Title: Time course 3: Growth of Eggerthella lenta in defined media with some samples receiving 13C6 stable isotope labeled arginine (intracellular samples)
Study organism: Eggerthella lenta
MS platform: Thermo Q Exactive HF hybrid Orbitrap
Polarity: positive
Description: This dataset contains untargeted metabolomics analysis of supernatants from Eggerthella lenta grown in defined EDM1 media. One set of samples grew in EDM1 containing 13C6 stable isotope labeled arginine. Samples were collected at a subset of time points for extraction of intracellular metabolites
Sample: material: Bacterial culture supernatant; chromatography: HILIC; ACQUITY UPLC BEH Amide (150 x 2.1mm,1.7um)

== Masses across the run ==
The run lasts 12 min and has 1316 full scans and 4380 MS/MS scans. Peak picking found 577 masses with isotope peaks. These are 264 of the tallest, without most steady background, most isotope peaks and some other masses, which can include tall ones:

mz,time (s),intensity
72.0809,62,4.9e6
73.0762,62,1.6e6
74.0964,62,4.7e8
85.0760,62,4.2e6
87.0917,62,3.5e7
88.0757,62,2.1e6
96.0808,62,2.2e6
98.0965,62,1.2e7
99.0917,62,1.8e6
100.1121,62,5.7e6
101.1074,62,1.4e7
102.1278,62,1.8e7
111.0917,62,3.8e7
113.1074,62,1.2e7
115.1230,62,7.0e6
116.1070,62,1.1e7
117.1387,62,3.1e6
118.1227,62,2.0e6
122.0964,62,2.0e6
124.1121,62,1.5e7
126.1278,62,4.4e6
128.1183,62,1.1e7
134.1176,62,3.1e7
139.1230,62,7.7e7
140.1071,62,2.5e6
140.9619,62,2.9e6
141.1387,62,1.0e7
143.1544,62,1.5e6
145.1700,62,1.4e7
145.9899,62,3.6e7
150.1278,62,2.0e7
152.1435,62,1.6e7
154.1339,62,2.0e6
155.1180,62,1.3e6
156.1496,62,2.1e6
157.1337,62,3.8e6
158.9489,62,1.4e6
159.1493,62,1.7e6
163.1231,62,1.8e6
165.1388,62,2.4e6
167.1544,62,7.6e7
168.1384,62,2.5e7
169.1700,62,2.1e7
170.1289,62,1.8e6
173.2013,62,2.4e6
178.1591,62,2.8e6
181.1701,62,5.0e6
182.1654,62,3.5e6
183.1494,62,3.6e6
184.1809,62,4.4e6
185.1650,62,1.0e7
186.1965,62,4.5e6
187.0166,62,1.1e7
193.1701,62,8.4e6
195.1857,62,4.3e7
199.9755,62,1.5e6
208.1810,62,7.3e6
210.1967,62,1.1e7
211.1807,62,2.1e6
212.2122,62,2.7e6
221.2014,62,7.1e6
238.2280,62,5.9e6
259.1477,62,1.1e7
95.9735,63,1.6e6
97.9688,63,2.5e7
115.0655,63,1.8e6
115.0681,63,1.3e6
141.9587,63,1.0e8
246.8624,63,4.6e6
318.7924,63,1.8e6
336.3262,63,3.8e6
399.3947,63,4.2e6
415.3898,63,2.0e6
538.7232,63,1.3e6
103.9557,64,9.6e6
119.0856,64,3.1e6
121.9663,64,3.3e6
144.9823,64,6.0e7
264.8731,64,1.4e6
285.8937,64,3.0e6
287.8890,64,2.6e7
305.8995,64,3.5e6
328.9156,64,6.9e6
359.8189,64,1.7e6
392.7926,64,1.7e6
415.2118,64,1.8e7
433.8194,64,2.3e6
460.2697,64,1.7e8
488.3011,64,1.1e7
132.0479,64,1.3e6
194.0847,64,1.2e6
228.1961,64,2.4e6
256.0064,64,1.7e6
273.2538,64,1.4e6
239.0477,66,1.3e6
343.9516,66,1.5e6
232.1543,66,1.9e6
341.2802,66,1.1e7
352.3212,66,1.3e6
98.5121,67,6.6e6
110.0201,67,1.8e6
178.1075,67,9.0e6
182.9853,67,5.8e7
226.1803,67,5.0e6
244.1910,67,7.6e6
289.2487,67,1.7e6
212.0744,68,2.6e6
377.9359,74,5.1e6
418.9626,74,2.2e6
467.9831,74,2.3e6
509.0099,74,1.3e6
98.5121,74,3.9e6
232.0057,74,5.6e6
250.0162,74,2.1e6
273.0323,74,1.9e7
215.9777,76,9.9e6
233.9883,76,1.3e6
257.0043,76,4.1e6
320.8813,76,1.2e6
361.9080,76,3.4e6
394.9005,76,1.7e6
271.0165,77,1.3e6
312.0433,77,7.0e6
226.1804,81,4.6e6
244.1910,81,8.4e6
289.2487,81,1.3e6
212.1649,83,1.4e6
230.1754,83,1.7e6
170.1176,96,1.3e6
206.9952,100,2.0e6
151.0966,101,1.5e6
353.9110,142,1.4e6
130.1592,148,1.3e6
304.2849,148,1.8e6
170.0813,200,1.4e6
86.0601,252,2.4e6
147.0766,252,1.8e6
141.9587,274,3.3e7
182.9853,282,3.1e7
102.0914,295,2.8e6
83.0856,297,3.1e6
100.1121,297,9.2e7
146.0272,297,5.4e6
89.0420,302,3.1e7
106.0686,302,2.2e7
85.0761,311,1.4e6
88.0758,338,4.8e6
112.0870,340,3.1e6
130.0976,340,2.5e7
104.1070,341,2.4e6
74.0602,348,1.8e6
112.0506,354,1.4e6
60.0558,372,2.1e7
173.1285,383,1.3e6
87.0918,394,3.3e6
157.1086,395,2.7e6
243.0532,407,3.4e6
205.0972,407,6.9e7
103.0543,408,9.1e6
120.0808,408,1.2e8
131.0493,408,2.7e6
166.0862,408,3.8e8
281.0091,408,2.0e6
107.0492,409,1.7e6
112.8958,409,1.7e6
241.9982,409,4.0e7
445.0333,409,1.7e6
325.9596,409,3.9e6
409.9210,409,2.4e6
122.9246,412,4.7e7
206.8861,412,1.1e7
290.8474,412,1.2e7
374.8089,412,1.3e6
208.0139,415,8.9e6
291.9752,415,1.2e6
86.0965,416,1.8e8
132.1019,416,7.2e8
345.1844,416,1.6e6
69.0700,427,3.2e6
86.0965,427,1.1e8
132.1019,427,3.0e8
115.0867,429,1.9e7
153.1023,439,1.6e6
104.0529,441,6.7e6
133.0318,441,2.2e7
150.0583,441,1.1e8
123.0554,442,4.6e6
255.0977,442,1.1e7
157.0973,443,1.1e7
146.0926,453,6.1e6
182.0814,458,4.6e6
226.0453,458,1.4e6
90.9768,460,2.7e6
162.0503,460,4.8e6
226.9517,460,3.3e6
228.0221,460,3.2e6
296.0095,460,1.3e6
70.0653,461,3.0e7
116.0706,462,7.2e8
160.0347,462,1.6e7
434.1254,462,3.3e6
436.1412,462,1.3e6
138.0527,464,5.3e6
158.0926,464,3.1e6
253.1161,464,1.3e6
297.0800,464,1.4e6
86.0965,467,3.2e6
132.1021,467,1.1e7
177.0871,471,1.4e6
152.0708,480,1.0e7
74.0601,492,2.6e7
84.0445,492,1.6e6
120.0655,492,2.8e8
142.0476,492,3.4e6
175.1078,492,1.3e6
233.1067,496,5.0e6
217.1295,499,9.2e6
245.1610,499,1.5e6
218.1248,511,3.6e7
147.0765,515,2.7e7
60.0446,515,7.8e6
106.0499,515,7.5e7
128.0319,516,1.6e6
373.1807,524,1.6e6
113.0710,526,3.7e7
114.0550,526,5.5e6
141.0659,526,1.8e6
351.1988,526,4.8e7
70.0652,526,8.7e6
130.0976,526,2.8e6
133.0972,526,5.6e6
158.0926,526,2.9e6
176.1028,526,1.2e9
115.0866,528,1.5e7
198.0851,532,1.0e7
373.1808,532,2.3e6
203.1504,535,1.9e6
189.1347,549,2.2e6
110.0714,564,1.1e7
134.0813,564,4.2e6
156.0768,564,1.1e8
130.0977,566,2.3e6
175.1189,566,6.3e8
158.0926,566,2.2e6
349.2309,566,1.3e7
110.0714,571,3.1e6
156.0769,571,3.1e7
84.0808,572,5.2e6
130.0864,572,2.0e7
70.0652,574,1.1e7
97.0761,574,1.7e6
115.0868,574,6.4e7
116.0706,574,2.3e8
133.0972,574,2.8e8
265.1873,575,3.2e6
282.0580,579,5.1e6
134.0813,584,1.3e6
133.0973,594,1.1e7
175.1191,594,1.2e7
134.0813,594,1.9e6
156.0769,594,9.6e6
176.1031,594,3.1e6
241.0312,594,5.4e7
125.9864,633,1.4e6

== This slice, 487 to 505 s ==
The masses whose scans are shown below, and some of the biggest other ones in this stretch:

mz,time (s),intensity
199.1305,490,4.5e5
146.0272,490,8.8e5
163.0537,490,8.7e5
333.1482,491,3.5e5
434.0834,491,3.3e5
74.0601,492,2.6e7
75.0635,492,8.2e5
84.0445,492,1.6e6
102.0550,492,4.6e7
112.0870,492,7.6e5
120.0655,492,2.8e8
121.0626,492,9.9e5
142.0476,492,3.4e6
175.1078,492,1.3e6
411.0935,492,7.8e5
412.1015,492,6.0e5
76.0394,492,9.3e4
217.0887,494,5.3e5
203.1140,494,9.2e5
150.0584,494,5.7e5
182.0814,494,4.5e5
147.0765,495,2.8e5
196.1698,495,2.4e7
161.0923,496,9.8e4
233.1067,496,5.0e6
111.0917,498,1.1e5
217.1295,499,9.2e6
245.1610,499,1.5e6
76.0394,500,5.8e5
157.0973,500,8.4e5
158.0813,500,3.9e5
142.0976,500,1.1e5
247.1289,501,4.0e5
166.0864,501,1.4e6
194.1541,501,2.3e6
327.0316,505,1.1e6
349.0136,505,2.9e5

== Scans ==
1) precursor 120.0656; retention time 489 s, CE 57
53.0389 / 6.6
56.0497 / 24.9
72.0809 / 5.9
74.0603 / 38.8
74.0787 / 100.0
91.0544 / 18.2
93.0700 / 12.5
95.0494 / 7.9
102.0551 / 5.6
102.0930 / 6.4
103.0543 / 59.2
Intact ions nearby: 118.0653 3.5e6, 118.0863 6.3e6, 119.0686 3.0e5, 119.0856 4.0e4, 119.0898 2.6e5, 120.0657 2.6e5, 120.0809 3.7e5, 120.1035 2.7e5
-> Composition C4H10NO3+; not identified further. The spectrum may be mixed.

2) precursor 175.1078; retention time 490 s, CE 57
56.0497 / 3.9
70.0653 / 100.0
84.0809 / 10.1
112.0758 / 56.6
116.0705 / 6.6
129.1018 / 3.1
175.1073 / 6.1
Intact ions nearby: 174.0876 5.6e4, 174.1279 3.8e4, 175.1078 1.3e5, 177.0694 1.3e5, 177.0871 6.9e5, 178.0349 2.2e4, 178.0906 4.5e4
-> Composition C7H15N2O3+; not identified further. Estimated probability 0.99. Likely class: Carboxylic acids and derivatives.
Possible structures for C7H14N2O3 [M+H]+ (probability): N-epsilon-Formyl-L-lysine, NC(CCCCNC=O)C(=O)O: 27% | not listed: 73%
Assigned peaks: 70.0653 C4H8N+ | 84.0809 C5H10N+ (loss of C2H5NO3) | 112.0758 C6H10NO+ (loss of CH5NO2) | 116.0705 C5H10NO2+ (loss of C2H5NO) | 175.1073 precursor

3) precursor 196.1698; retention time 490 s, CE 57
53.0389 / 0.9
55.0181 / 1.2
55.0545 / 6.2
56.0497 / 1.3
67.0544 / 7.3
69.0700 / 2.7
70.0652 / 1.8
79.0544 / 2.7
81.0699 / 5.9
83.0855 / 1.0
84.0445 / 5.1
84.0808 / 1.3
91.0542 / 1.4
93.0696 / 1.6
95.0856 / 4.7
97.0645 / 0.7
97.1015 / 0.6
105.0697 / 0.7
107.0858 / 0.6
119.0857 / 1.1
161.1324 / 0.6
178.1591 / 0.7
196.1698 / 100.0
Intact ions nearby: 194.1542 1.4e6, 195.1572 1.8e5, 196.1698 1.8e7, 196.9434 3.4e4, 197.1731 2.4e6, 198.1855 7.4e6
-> C12H22NO+; most likely C12H21NO as [M+H]+. No structure assigned. Estimated probability 0.74.
Possible structures for C12H21NO [M+H]+ (probability): 5-[(E)-oct-1-enyl]pyrrolidin-2-one, CCCCCCC=CC1CCC(=O)N1: 16% | not listed: 84%
Assigned peaks: 53.0389 C4H5+ | 55.0181 C3H3O+ | 55.0545 C4H7+ | 56.0497 C3H6N+ | 67.0544 C5H7+ | 69.0700 C5H9+ | 70.0652 C4H8N+ | 79.0544 C6H7+ | 81.0699 C6H9+ | 83.0855 C6H11+ | 84.0445 C4H6NO+ | 84.0808 C5H10N+ | 91.0542 C7H7+ | 93.0696 C7H9+ | 95.0856 C7H11+ | 97.0645 C6H9O+ (loss of C6H13N) | 97.1015 C7H13+ (loss of C5H9NO) | 105.0697 C8H9+ | 107.0858 C8H11+ (loss of C4H11NO) | 119.0857 C9H11+ | 161.1324 C12H17+ (loss of H2O + NH3) | 178.1591 C12H20N+ (loss of H2O) | 196.1698 precursor

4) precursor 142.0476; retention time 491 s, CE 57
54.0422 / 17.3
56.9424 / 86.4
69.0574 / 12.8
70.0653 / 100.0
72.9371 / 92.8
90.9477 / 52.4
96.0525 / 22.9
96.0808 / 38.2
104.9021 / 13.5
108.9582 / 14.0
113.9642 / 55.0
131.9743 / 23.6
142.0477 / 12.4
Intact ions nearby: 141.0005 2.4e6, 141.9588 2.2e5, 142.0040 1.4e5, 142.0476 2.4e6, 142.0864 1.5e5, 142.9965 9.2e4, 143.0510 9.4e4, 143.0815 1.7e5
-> Elutes with scan 1, and together they fit one molecule, C4H9NO3, as [M+H]+ there and [M+Na]+ here. The ion is then C4H9NNaO3+.

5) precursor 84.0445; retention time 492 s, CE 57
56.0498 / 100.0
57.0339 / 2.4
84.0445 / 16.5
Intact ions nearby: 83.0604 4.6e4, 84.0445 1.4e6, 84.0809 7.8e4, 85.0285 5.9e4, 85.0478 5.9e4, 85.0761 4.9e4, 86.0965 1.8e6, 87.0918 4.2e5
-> Elutes with scan 1, and together they fit one molecule, C4H9NO3, as [M+H]+ there and [M+H-2H2O]+ here. That would make the ion C4H6NO+.
Assigned peaks: 56.0498 C3H6N+ (loss of CO) | 84.0445 precursor

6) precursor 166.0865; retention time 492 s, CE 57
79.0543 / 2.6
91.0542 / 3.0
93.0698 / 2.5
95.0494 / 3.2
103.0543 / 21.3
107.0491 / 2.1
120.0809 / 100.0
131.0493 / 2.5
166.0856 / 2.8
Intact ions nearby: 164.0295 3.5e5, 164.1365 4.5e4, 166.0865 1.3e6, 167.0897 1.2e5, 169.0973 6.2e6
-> Neutral formula C9H11NO2 ([M+H]+); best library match Phenylalanine, SMILES NC(Cc1ccccc1)C(=O)O. Stereochemistry is not determined. Class: Organic acids and derivatives > Carboxylic acids and derivatives.
Assigned peaks: 79.0543 C6H7+ (loss of C3H5NO2) | 91.0542 C7H7+ (loss of C2H5NO2) | 93.0698 C7H9+ (loss of C2H3NO2) | 103.0543 C8H7+ (loss of CH5NO2) | 107.0491 C7H7O+ (loss of C2H5NO) | 120.0809 C8H10N+ (loss of CH2O2) | 131.0493 C9H7O+ (loss of H2O + NH3) | 166.0856 precursor

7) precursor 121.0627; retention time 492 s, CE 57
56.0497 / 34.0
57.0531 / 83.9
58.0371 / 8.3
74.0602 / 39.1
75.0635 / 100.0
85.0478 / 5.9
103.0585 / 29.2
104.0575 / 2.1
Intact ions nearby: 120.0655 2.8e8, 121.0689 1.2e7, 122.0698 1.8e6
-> By mass alone: 74.0602 C3H8NO+, 56.0497 C3H6N+. No confident formula. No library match. The spectrum may be mixed.

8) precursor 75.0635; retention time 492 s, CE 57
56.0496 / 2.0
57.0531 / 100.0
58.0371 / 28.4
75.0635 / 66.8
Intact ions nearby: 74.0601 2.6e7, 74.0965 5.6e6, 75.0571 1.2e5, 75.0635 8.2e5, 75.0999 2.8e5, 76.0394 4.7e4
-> Composition C3H8NO+; not identified further. The selected precursor is its M+1 isotope peak.

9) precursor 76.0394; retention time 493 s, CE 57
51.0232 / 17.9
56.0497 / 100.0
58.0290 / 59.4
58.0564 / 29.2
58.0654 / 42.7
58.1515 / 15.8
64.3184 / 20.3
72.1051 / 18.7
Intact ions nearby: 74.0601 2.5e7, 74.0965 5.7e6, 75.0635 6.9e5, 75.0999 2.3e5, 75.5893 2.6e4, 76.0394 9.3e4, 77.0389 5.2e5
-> Composition C2H6NO2+; not identified further. Some main peaks are unassigned, so the spectrum may be mixed.

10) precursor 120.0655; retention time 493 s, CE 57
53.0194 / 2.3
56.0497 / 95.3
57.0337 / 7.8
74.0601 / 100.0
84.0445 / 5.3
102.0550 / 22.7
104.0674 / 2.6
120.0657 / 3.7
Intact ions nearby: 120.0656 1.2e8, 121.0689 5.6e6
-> C4H10NO3+; most likely C4H9NO3 as [M+H]+. No structure assigned. Estimated probability 1.00. Likely class: Carboxylic acids and derivatives.
Possible structures for C4H9NO3 [M+H]+ (probability): threonine, CC(O)C(N)C(=O)O: 16% | not listed: 84%
Assigned peaks: 56.0497 C3H6N+ (loss of CH2O2 + H2O) | 57.0337 C3H5O+ (loss of CH5NO2) | 74.0601 C3H8NO+ (loss of CH2O2) | 84.0445 C4H6NO+ (loss of 2 H2O) | 102.0550 C4H8NO2+ (loss of H2O) | 120.0657 precursor

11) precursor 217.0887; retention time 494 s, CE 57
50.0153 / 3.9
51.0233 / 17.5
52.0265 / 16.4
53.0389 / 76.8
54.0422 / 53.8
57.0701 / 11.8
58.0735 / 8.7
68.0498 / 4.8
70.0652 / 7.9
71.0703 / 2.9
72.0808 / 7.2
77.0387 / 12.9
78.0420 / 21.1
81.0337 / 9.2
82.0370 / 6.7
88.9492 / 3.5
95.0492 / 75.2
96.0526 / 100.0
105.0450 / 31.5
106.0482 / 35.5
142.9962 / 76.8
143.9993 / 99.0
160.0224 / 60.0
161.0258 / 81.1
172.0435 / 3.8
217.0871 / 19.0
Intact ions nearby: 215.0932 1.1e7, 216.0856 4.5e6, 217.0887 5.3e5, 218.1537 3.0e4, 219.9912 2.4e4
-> Reads as magnesium adduct ion (MgC4H16N3O4Na+). Estimated probability 0.55.

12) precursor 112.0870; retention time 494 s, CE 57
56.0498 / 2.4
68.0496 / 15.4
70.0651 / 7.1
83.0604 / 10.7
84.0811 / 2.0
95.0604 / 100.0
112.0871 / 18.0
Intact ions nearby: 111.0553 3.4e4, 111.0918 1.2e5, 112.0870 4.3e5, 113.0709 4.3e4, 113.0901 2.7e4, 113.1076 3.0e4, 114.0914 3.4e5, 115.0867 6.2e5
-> Composition C5H10N3+; not identified further. Estimated probability 1.00.
Assigned peaks: 68.0496 C4H6N+ (loss of CH4N2) | 70.0651 C4H8N+ (loss of CH2N2) | 83.0604 C4H7N2+ (loss of CH3N) | 95.0604 C5H7N2+ (loss of NH3) | 112.0871 precursor

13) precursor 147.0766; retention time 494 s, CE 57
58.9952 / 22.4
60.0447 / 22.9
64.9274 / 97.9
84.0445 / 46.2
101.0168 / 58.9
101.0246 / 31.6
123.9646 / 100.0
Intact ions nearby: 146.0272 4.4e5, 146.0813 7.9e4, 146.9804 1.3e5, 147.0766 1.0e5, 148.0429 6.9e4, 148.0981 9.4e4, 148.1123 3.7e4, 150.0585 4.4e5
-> C5H11N2O3+; most likely C5H10N2O3 as [M+H]+. No structure assigned. Some main peaks are unassigned, so the spectrum may be mixed. The spectrum may be mixed.

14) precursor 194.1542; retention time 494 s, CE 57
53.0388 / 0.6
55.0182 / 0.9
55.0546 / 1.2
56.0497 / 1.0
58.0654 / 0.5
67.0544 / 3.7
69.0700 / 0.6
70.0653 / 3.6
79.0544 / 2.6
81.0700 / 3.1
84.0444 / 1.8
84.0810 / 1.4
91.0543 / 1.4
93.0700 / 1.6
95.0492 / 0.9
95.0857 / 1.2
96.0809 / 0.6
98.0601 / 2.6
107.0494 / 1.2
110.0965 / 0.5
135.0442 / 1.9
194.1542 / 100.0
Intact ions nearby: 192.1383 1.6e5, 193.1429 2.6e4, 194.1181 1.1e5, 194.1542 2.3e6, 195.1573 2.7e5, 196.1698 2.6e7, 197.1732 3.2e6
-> C12H20NO+; most likely C12H19NO as [M+H]+. No structure assigned. Estimated probability 0.85.
Possible structures for C12H19NO [M+H]+ (probability): 1-azatricyclo[7.3.1.05,13]tridecan-2-one, O=C1CCC2CCCC3CCCN1C32: 15% | 4-methyl-9-azatricyclo[7.3.0.03,5]dodecan-8-one, CC1C2CCC(=O)N3CCCC3CC12: 6% | C=CCC1CCCC(=O)N2CCCC12: 5% | not listed: 74%
Assigned peaks: 53.0388 C4H5+ | 55.0182 C3H3O+ | 55.0546 C4H7+ | 56.0497 C3H6N+ | 58.0654 C3H8N+ | 67.0544 C5H7+ | 69.0700 C5H9+ | 70.0653 C4H8N+ | 79.0544 C6H7+ | 81.0700 C6H9+ | 84.0444 C4H6NO+ | 84.0810 C5H10N+ | 91.0543 C7H7+ | 93.0700 C7H9+ | 95.0492 C6H7O+ (loss of C6H13N) | 95.0857 C7H11+ (loss of C5H9NO) | 96.0809 C6H10N+ (loss of C6H10O) | 98.0601 C5H8NO+ (loss of C7H12) | 107.0494 C7H7O+ (loss of C5H13N) | 110.0965 C7H12N+ (loss of C5H8O) | 194.1542 precursor

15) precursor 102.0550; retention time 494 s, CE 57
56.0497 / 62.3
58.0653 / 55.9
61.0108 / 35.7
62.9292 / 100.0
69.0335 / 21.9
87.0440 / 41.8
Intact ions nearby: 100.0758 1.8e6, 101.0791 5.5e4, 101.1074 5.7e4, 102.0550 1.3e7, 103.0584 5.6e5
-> Appears at about the same time as scan 10, whose fragments include this mass, so it may be a piece broken off in the ion source. Without that clue: Composition C4H8NO2+; not identified further.

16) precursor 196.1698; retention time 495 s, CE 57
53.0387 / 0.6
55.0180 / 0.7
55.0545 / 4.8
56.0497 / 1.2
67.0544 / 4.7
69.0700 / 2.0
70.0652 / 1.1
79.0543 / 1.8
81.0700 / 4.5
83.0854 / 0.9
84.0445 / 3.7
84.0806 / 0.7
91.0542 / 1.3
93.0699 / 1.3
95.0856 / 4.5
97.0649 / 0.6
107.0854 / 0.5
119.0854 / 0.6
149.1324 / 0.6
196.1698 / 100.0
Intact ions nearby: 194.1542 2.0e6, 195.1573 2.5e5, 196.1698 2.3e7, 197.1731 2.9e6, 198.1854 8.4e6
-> C12H22NO+; most likely C12H21NO as [M+H]+. No structure assigned. Estimated probability 0.75.
Possible structures for C12H21NO [M+H]+ (probability): 5-[(E)-oct-1-enyl]pyrrolidin-2-one, CCCCCCC=CC1CCC(=O)N1: 17% | not listed: 83%
Assigned peaks: 53.0387 C4H5+ | 55.0180 C3H3O+ | 55.0545 C4H7+ | 56.0497 C3H6N+ | 67.0544 C5H7+ | 69.0700 C5H9+ | 70.0652 C4H8N+ | 79.0543 C6H7+ | 81.0700 C6H9+ | 83.0854 C6H11+ | 84.0445 C4H6NO+ | 84.0806 C5H10N+ | 91.0542 C7H7+ | 93.0699 C7H9+ | 95.0856 C7H11+ | 97.0649 C6H9O+ (loss of C6H13N) | 107.0854 C8H11+ (loss of C4H11NO) | 119.0854 C9H11+ | 149.1324 C11H17+ (loss of CH5NO) | 196.1698 precursor

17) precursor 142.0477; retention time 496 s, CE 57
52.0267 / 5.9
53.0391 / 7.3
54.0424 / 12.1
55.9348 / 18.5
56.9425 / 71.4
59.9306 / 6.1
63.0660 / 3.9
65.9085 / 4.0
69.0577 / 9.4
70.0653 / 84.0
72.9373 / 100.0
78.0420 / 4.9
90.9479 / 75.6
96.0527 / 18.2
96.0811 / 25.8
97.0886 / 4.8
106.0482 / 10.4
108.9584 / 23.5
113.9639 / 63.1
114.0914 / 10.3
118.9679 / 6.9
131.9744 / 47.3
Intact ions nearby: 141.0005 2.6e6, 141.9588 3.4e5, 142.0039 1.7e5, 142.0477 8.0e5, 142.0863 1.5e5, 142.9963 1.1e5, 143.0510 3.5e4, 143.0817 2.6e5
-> Appears at about the same time as scan 10, and together they fit one molecule, C4H9NO3, as [M+H]+ there and [M+Na]+ here. So this ion is probably C4H9NNaO3+.

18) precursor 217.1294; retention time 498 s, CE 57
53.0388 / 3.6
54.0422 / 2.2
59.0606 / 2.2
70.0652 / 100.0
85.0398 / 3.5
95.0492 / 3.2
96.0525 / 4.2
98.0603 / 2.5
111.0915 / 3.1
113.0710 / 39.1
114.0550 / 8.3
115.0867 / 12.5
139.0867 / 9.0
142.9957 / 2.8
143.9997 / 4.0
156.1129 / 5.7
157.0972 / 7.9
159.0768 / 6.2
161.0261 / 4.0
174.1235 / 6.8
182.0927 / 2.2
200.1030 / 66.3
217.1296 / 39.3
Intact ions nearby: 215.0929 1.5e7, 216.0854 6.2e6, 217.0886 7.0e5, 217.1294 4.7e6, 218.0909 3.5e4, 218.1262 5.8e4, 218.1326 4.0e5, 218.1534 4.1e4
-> C8H17N4O3+; most likely C8H16N4O3 as [M+H]+. No structure assigned. Estimated probability 0.92. Likely class: Carboxylic acids and derivatives.
Assigned peaks: 70.0652 C4H8N+ | 113.0710 C5H9N2O+ | 114.0550 C5H8NO2+ | 115.0867 C5H11N2O+ | 139.0867 C7H11N2O+ (loss of CH6N2O2) | 156.1129 C7H14N3O+ (loss of CH3NO2) | 157.0972 C7H13N2O2+ (loss of CH4N2O) | 159.0768 C6H11N2O3+ (loss of C2H6N2) | 174.1235 C7H16N3O2+ (loss of HNCO) | 200.1030 C8H14N3O3+ (loss of NH3) | 217.1296 precursor

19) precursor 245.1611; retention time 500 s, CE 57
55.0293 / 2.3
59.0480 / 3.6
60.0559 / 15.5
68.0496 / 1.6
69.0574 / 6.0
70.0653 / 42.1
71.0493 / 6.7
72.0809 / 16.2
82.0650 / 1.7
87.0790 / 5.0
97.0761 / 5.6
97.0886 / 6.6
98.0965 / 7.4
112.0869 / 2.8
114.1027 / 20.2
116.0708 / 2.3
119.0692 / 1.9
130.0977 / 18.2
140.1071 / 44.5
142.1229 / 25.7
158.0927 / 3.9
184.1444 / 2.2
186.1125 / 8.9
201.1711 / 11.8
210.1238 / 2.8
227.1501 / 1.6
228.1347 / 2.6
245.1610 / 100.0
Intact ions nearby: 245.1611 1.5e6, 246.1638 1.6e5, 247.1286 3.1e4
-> Level 3: related to the [M+H]+ ion of Octopine, CC(NC(CCCN=C(N)N)C(=O)O)C(=O)O, with +CH2 -O (-1.9793 Da). Formula C10H20N4O3, [M+H]+. The formula is firmer than the structure.
Assigned peaks: 70.0653 C4H8N+ | 72.0809 C4H10N+ | 97.0761 C5H9N2+ | 98.0965 C6H12N+ | 112.0869 C5H10N3+ | 114.1027 C5H12N3+ | 116.0708 C5H10NO2+ | 130.0977 C5H12N3O+ | 140.1071 C8H14NO+ | 142.1229 C8H16NO+ | 158.0927 C6H12N3O2+ (loss of C4H9NO) | 186.1125 C9H16NO3+ (loss of CH5N3) | 227.1501 C10H19N4O2+ (loss of H2O) | 228.1347 C10H18N3O3+ (loss of NH3) | 245.1610 precursor

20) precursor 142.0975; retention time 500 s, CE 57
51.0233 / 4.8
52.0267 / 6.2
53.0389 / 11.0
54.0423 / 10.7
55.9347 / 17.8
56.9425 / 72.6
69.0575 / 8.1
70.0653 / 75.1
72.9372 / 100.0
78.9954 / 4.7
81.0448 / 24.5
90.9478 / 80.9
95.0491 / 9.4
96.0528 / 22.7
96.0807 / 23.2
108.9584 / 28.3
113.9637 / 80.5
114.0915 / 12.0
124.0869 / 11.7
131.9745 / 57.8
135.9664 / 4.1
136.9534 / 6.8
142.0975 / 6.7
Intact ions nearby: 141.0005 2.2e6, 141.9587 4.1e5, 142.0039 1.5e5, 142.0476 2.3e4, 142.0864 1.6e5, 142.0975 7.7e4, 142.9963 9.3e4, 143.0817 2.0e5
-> C6H12N3O+; most likely C6H11N3O as [M+H]+. No structure assigned. Some main peaks are unassigned, so the spectrum may be mixed. The spectrum may be mixed.

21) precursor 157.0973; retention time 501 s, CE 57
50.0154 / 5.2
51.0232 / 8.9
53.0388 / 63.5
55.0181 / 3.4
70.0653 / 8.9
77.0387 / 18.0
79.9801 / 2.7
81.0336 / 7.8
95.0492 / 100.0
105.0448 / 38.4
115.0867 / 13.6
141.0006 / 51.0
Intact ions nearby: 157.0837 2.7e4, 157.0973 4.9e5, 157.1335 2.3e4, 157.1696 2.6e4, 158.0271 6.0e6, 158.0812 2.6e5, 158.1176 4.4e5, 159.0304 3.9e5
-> C7H13N2O2+; most likely C7H12N2O2 as [M+H]+. No structure assigned. Estimated probability 0.87.
Assigned peaks: 51.0232 C4H3+ | 53.0388 C4H5+ | 70.0653 C4H8N+ (loss of C3H5NO2) | 77.0387 C6H5+ | 81.0336 C5H5O+ (loss of C2H8N2O) | 95.0492 C6H7O+ (loss of CH6N2O) | 105.0448 C6H5N2+ | 115.0867 C5H11N2O+ (loss of C2H2O)

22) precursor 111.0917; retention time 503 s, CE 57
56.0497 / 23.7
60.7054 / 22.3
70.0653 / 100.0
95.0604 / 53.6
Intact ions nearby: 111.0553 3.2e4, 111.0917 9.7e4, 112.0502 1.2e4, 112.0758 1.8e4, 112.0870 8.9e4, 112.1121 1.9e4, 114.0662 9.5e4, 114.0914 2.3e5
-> Composition C6H11N2+; not identified further. Estimated probability 0.99.
Assigned peaks: 56.0497 C3H6N+ (loss of C3H5N) | 70.0653 C4H8N+ (loss of C2H3N) | 95.0604 C5H7N2+ (loss of CH4)

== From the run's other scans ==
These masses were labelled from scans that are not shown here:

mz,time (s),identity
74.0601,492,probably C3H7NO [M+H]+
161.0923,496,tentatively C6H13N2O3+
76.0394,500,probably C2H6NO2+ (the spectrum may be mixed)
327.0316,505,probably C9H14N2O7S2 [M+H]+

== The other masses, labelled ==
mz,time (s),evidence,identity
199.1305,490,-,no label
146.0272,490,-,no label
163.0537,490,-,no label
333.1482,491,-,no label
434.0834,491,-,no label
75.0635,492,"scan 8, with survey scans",probably an isotope peak of 74.0601
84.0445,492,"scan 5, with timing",probably [M+H-2H2O]+ of the molecule that gives 120.0655 (C4H9NO3)
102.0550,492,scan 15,probably C4H8NO2+
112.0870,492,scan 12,C5H10N3+
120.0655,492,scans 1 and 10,probably C4H9NO3 [M+H]+
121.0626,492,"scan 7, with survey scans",probably an isotope peak of 120.0655
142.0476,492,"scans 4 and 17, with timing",probably [M+Na]+ of the molecule that gives 120.0655 (C4H9NO3)
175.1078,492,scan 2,C7H15N2O3+
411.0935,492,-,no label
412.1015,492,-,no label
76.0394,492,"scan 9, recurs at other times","probably C2H6NO2+ (the spectrum may be mixed) (perhaps background, or a peak's tail)"
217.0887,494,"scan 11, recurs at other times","probably a magnesium adduct ion (perhaps background, or a peak's tail)"
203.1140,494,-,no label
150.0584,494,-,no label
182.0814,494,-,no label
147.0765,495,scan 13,probably C5H10N2O3 [M+H]+ (the spectrum may be mixed)
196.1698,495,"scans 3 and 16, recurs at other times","probably C12H21NO [M+H]+ (perhaps background, or a peak's tail)"
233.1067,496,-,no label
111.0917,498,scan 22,C6H11N2+
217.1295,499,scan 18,probably C8H16N4O3 [M+H]+
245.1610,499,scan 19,probably C10H20N4O3 [M+H]+
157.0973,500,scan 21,probably C7H12N2O2 [M+H]+
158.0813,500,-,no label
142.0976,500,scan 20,probably C6H11N3O [M+H]+ (the spectrum may be mixed)
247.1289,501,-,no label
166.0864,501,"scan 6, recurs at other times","putatively Phenylalanine, C9H11NO2 [M+H]+ (perhaps background, or a peak's tail)"
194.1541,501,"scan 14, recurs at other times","probably C12H19NO [M+H]+ (perhaps background, or a peak's tail)"
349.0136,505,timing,probably [M+Na]+ of the molecule that gives 327.0316 (C9H14N2O7S2)

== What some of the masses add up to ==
- At 492 s, 3 masses probably come from one molecule, C4H9NO3: 120.0655 [M+H]+, 142.0476 [M+Na]+ and 84.0445 [M+H-2H2O]+.
- At 505 s, 2 masses probably come from one molecule, C9H14N2O7S2: 327.0316 [M+H]+ and 349.0136 [M+Na]+.